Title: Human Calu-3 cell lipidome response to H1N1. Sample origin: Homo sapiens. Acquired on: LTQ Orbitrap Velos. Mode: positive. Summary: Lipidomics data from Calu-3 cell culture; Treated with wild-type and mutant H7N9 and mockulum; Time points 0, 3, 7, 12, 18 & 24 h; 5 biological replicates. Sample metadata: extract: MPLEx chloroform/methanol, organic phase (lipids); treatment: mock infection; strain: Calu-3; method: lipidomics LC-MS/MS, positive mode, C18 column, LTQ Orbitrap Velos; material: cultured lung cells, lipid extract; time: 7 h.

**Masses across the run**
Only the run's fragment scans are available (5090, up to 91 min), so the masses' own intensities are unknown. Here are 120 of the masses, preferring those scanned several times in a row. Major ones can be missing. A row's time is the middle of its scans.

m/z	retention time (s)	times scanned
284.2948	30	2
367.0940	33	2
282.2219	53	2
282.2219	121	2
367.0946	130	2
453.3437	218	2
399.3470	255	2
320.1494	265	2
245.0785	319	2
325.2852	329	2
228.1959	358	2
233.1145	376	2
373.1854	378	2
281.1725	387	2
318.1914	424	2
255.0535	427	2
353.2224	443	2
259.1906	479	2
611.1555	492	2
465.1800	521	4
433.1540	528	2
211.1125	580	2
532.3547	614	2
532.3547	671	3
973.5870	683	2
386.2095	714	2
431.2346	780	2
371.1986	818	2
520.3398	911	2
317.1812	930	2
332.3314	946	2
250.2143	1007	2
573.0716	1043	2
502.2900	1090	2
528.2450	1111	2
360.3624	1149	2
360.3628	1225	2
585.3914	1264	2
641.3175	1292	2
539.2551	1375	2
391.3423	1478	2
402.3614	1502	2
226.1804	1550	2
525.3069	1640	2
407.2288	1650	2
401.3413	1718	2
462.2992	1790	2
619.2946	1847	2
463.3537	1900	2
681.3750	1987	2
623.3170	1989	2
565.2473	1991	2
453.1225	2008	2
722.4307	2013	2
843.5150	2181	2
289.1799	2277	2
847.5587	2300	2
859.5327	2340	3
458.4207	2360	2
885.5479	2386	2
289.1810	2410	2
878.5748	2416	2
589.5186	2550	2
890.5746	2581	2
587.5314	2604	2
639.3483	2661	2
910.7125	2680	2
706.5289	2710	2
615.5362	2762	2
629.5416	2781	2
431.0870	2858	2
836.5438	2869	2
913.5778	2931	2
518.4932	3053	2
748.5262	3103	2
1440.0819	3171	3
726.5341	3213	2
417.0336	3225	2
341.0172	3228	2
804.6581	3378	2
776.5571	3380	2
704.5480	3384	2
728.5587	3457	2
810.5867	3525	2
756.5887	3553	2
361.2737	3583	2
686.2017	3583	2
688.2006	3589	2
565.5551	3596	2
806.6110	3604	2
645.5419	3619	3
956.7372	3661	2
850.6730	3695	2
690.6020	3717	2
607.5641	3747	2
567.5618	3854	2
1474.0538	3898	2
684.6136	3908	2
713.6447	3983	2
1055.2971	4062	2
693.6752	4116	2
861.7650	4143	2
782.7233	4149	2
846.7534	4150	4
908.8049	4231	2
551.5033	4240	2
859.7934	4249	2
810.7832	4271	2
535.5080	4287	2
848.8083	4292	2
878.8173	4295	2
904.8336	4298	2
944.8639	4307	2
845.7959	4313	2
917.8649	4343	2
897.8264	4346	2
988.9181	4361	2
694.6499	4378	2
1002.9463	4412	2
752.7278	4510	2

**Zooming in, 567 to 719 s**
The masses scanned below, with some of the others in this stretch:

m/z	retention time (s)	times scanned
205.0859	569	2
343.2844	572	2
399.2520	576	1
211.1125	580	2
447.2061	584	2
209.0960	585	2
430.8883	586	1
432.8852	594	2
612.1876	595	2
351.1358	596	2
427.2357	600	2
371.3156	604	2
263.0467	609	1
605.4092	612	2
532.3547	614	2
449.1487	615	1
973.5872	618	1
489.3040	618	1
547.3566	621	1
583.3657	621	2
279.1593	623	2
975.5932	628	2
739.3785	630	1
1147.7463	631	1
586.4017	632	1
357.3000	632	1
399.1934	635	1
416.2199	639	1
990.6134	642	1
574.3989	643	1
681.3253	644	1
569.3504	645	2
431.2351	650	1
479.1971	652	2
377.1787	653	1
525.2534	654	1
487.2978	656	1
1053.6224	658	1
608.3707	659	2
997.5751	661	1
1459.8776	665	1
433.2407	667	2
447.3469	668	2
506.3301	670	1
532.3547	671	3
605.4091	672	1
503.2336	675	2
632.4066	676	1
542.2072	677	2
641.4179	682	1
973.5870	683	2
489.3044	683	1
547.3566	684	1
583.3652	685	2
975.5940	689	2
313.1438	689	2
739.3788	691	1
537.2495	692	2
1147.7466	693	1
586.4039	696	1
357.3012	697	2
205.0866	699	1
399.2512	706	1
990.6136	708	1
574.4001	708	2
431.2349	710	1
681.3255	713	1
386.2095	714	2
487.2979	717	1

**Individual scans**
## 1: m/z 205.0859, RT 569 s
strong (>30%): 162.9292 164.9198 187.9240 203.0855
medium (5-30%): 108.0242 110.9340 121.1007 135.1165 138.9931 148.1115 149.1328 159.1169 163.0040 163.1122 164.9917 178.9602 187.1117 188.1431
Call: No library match. No confident formula.

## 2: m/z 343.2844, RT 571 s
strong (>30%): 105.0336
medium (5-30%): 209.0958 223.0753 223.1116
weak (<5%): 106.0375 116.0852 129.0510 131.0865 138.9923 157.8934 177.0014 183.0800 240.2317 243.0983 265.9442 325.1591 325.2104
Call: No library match. Candidate ion formulas, none certain: C20H39O4+ 0.36.

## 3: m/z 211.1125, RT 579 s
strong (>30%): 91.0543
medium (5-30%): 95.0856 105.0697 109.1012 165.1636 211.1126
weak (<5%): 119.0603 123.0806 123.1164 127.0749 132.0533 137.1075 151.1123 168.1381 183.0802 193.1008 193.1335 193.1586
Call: Ion C15H15O+, likely [M+H]+ of C15H14O; structure open. (p = 0.95).
Assigned peaks:
  91.0543 C7H7+
  95.0856 C7H11+
  105.0697 C8H9+
  123.0806 C8H11O+
  183.0802 C13H11O+
  193.1008 C15H13+
  211.1126 precursor

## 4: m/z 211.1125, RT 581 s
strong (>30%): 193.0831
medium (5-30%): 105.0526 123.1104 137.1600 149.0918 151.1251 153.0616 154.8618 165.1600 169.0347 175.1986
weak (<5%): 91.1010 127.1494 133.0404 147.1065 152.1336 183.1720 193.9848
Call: The ion is C15H15O+. This scan alone may not settle the call. Much of the strong signal is not assigned to this ion.

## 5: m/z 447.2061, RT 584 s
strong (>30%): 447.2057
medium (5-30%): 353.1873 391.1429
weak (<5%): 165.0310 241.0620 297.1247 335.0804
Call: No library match. Candidate ion formulas, none certain: C21H37O6P2+ 0.41. Losses from the precursor: C4H8 to 391.1429.

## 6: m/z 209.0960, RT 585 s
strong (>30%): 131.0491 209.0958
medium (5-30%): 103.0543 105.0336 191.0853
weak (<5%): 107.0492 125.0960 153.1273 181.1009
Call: Ion C15H13O+, likely [M+H]+ of C15H12O; structure open. (p = 1.00).
Assigned peaks:
  103.0543 C8H7+
  105.0336 C7H5O+
  131.0491 C9H7O+
  181.1009 C14H13+
  191.0853 C15H11+
  209.0958 precursor
Candidates for C15H12O [M+H]+, with the chance of each:
  Chalcone, O=C(C=Cc1ccccc1)c1ccccc1, p=49%
  not listed, p=51%

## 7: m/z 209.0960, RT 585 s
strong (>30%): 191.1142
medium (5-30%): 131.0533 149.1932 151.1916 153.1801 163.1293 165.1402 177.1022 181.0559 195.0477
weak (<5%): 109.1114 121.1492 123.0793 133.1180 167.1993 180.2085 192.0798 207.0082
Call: The ion is C15H13O+. This scan alone may not settle the call. Much of the strong signal is not assigned to this ion.

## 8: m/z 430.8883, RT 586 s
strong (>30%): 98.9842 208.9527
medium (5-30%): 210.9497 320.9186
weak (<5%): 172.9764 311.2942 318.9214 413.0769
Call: Reads as inorganic or metal-containing ion. (p = 0.80)

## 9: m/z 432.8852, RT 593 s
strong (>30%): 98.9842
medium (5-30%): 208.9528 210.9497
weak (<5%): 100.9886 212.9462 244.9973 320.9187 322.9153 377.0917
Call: Reads as inorganic or metal-containing ion. (p = 0.80)

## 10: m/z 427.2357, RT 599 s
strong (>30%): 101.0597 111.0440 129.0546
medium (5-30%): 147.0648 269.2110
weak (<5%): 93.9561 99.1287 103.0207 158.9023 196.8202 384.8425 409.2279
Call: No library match. Candidate ion formulas, none certain: C19H41O6P2+ 0.57; C20H35N4O4S+ 0.10. The first would be C19H40O6P2 as [M+H]+. If C19H41O6P2+: assigned ions: 269.2110 C16H29O3+, 129.0546 C6H9O3+, 111.0440 C6H7O2+, 101.0597 C5H9O2+.

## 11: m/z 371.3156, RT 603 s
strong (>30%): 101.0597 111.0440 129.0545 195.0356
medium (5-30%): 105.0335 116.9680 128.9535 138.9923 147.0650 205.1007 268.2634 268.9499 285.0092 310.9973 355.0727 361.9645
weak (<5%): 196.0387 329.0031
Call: The ion is C22H43O4+. (p = 0.98).
Assigned peaks:
  101.0597 C5H9O2+
  105.0335 C7H5O+
  111.0440 C6H7O2+
  129.0545 C6H9O3+
  147.0650 C6H11O4+

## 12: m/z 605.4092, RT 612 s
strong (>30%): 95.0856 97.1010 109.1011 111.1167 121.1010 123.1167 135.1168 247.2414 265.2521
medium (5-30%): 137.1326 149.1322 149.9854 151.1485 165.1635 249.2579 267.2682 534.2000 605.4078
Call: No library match. Candidate ion formulas, none certain: C32H61O8S+ 0.64. The first would be C32H60O8S as [M+H]+. If C32H61O8S+: assigned product ions: 267.2682 C18H35O+, 265.2521 C18H33O+, 249.2579 C18H33+, 247.2414 C18H31+, 165.1635 C12H21+, 151.1485 C11H19+, 149.1322 C11H17+, 137.1326 C10H17+, 135.1168 C10H15+, 123.1167 C9H15+, 121.1010 C9H13+, 111.1167 C8H15+, 109.1011 C8H13+, 97.1010 C7H13+, 95.0856 C7H11+.

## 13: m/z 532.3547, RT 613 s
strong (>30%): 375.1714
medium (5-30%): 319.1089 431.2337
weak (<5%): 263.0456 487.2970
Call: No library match. Candidate ion formulas, none certain: C31H51NO4P+ 0.35.

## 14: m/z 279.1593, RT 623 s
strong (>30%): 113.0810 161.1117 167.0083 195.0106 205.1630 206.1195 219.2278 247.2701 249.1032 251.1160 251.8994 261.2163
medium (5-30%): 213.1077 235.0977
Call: The ion is C16H23O4+. This scan alone may not settle the call.

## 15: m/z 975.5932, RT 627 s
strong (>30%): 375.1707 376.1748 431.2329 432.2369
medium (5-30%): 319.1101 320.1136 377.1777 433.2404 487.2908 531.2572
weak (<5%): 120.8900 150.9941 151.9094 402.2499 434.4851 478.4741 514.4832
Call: Ion formula probably C58H87O8P2+. The selected precursor is its M+2 isotope peak.

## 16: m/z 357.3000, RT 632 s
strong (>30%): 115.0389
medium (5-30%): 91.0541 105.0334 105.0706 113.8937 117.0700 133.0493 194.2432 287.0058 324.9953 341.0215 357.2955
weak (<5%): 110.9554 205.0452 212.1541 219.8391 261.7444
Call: Ion C21H41O4+, likely [M+H]+ of C21H40O4; structure open. (p = 0.93). Likely class: Fatty Acyls.
Assigned peaks:
  91.0541 C7H7+
  105.0334 C7H5O+
  105.0706 C8H9+
  115.0389 C5H7O3+
  117.0700 C9H9+
  133.0493 C5H9O4+
  357.2955 precursor

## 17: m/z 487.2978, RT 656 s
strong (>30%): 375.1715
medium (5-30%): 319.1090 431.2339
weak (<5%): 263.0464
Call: Ion C29H44O4P+, likely [M+H]+ of C29H43O4P; structure open. (p = 0.93).
Assigned peaks:
  319.1090 C17H20O4P+
  375.1715 C21H28O4P+
  431.2339 C25H36O4P+
Candidates for C29H43O4P [M+H]+, with the chance of each:
  CC(C)(C)c1cc2c(c(C(C)(C)C)c1)OP(=O)(O)Oc1c(cc(C(C)(C)C)cc1C(C)(C)C)C2, p=48%
  CC(C)(C)c1ccc2c(C(C)(C)C)c1Cc1c(C(C)(C)C)ccc(c1C(C)(C)C)OP(=O)(O)O2, p=4%
  COP1(=O)Oc2c(cc(C(C)(C)C)cc2C(C)(C)C)-c2cc(C(C)(C)C)cc(C(C)(C)C)c2O1, p=4%
  CC(C)(C)c1cc2c(c(C(C)(C)C)c1)Cc1c(cc(C(C)(C)C)cc1C(C)(C)C)OP(=O)(O)O2, p=4%
  not listed, p=40%

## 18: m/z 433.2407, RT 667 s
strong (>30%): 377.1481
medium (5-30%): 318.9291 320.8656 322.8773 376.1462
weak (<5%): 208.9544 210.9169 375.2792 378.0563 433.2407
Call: Ion formula probably C28H34ClN2+. Much of the strong signal is not assigned to this ion.

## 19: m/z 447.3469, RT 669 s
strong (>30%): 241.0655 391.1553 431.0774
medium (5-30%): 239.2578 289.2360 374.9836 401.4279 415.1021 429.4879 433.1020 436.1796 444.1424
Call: Ion formula probably C28H47O4+.

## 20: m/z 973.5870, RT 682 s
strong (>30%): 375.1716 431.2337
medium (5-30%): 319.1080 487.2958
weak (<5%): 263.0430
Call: Ion formula probably C58H87O8P2+. (p = 0.83).
Assigned peaks:
  375.1716 C21H28O4P+

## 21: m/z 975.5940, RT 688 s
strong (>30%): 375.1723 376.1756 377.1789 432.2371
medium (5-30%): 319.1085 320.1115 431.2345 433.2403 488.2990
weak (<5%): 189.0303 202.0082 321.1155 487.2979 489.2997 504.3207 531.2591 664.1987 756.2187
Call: Ion formula probably C58H87O8P2+. The selected precursor is its M+2 isotope peak. (p = 0.71)

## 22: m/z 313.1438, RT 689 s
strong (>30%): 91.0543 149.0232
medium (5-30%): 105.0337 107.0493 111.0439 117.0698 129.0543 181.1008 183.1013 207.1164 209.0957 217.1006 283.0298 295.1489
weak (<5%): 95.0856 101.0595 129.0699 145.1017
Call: Ion C19H21O4+, likely [M+H]+ of C19H20O4; structure open. (p = 0.90).
Assigned peaks:
  91.0543 C7H7+
  101.0595 C5H9O2+
  105.0337 C7H5O+
  107.0493 C7H7O+
  111.0439 C6H7O2+
  117.0698 C9H9+
  129.0543 C6H9O3+
  129.0699 C10H9+
  149.0232 C8H5O3+
  181.1008 C14H13+
  183.1013 C10H15O3+
  207.1164 C16H15+
  209.0957 C15H13O+
  217.1006 C17H13+

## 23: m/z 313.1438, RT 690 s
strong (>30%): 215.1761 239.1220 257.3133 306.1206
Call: The ion is C19H21O4+. This scan alone may not settle the call.

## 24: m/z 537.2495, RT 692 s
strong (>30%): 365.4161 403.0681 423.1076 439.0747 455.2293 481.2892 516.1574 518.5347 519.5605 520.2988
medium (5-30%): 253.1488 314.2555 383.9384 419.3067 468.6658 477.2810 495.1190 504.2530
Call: Reads as siloxane background ion. This scan alone may not settle the call. (p = 0.93)

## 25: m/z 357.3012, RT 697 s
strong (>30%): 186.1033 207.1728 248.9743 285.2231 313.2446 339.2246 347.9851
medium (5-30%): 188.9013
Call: Ion formula probably C21H41O4+. This scan alone may not settle the call.

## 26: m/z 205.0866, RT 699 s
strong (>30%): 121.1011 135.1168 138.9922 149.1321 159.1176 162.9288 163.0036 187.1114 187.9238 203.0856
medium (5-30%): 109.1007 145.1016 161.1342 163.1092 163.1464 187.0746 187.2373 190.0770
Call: Ion formula probably C12H13O3+. This spectrum alone may not be enough to confirm it.

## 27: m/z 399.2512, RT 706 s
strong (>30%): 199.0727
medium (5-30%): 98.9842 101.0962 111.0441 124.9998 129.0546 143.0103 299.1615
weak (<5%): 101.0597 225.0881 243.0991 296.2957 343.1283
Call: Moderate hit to Tri(butoxyethyl)phosphate, CCCCOCCOP(=O)(OCCOCCCC)OCCOCCCC; C18H39O7P as [M+H]+. The formula is firmer than the structure.
Assigned peaks:
  124.9998 C2H6O4P+
  143.0103 C2H8O5P+
  199.0727 C6H16O5P+
  225.0881 C8H18O5P+
  243.0991 C8H20O6P+
  299.1615 C12H28O6P+

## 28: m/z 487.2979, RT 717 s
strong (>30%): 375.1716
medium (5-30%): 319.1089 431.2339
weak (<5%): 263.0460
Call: Ion C29H44O4P+, likely [M+H]+ of C29H43O4P; structure open. (p = 0.94).
Assigned peaks:
  319.1089 C17H20O4P+
  375.1716 C21H28O4P+
  431.2339 C25H36O4P+
Candidates for C29H43O4P [M+H]+, with the chance of each:
  CC(C)(C)c1cc2c(c(C(C)(C)C)c1)OP(=O)(O)Oc1c(cc(C(C)(C)C)cc1C(C)(C)C)C2, p=48%
  CC(C)(C)c1ccc2c(C(C)(C)C)c1Cc1c(C(C)(C)C)ccc(c1C(C)(C)C)OP(=O)(O)O2, p=4%
  COP1(=O)Oc2c(cc(C(C)(C)C)cc2C(C)(C)C)-c2cc(C(C)(C)C)cc(C(C)(C)C)c2O1, p=4%
  CC(C)(C)c1cc2c(c(C(C)(C)C)c1)Cc1c(cc(C(C)(C)C)cc1C(C)(C)C)OP(=O)(O)O2, p=4%
  not listed, p=40%

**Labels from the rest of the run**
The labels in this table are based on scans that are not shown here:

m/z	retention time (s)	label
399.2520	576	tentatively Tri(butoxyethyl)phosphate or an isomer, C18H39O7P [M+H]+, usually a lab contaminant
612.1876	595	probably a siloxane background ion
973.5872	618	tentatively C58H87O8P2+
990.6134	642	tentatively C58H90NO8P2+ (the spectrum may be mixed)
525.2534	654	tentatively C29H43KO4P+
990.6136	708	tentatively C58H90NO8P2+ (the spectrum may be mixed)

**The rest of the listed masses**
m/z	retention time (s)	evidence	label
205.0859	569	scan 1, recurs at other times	not assigned (perhaps background, or a peak's tail)
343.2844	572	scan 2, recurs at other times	not assigned (perhaps background, or a peak's tail)
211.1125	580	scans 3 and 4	probably C15H14O [M+H]+
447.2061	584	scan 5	not assigned
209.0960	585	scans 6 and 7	probably C15H12O [M+H]+
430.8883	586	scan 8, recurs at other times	probably an inorganic or metal-containing ion (perhaps background, or a peak's tail)
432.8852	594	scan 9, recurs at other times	probably an inorganic or metal-containing ion (perhaps background, or a peak's tail)
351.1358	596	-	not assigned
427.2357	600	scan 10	not assigned
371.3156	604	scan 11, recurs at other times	C22H43O4+ (perhaps background, or a peak's tail)
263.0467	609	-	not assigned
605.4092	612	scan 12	not assigned
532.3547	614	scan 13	not assigned
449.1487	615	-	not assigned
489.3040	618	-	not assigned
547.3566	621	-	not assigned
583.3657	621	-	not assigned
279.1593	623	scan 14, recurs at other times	probably C16H23O4+ (perhaps background, or a peak's tail)
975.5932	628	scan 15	perhaps an isotope peak of C58H87O8P2+
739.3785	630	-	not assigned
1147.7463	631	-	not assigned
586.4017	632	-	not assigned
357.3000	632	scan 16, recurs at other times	probably C21H40O4 [M+H]+ (perhaps background, or a peak's tail)
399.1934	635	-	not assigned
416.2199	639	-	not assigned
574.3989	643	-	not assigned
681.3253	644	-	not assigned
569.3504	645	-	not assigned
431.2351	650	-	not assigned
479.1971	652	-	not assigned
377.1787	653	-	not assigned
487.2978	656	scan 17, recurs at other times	probably C29H43O4P [M+H]+ (perhaps background, or a peak's tail)
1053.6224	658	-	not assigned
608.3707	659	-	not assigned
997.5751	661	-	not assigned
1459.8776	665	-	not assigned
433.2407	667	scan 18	tentatively C28H34ClN2+ (the spectrum may be mixed)
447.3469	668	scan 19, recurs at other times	tentatively C28H47O4+ (perhaps background, or a peak's tail)
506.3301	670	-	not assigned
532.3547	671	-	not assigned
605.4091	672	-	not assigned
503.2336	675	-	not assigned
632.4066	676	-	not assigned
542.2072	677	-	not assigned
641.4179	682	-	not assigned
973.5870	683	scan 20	tentatively C58H87O8P2+
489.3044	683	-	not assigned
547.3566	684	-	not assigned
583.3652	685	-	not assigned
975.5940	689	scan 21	perhaps an isotope peak of C58H87O8P2+
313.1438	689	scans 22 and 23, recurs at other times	probably C19H20O4 [M+H]+ (perhaps background, or a peak's tail)
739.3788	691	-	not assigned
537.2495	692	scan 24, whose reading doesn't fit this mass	not assigned
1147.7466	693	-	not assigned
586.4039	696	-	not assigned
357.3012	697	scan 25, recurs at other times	tentatively C21H41O4+ (perhaps background, or a peak's tail)
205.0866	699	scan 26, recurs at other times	tentatively C12H13O3+ (perhaps background, or a peak's tail)
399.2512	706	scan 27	tentatively Tri(butoxyethyl)phosphate or an isomer, C18H39O7P [M+H]+, usually a lab contaminant
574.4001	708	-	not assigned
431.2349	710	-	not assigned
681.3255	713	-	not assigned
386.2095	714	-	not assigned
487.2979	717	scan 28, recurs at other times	probably C29H43O4P [M+H]+ (perhaps background, or a peak's tail)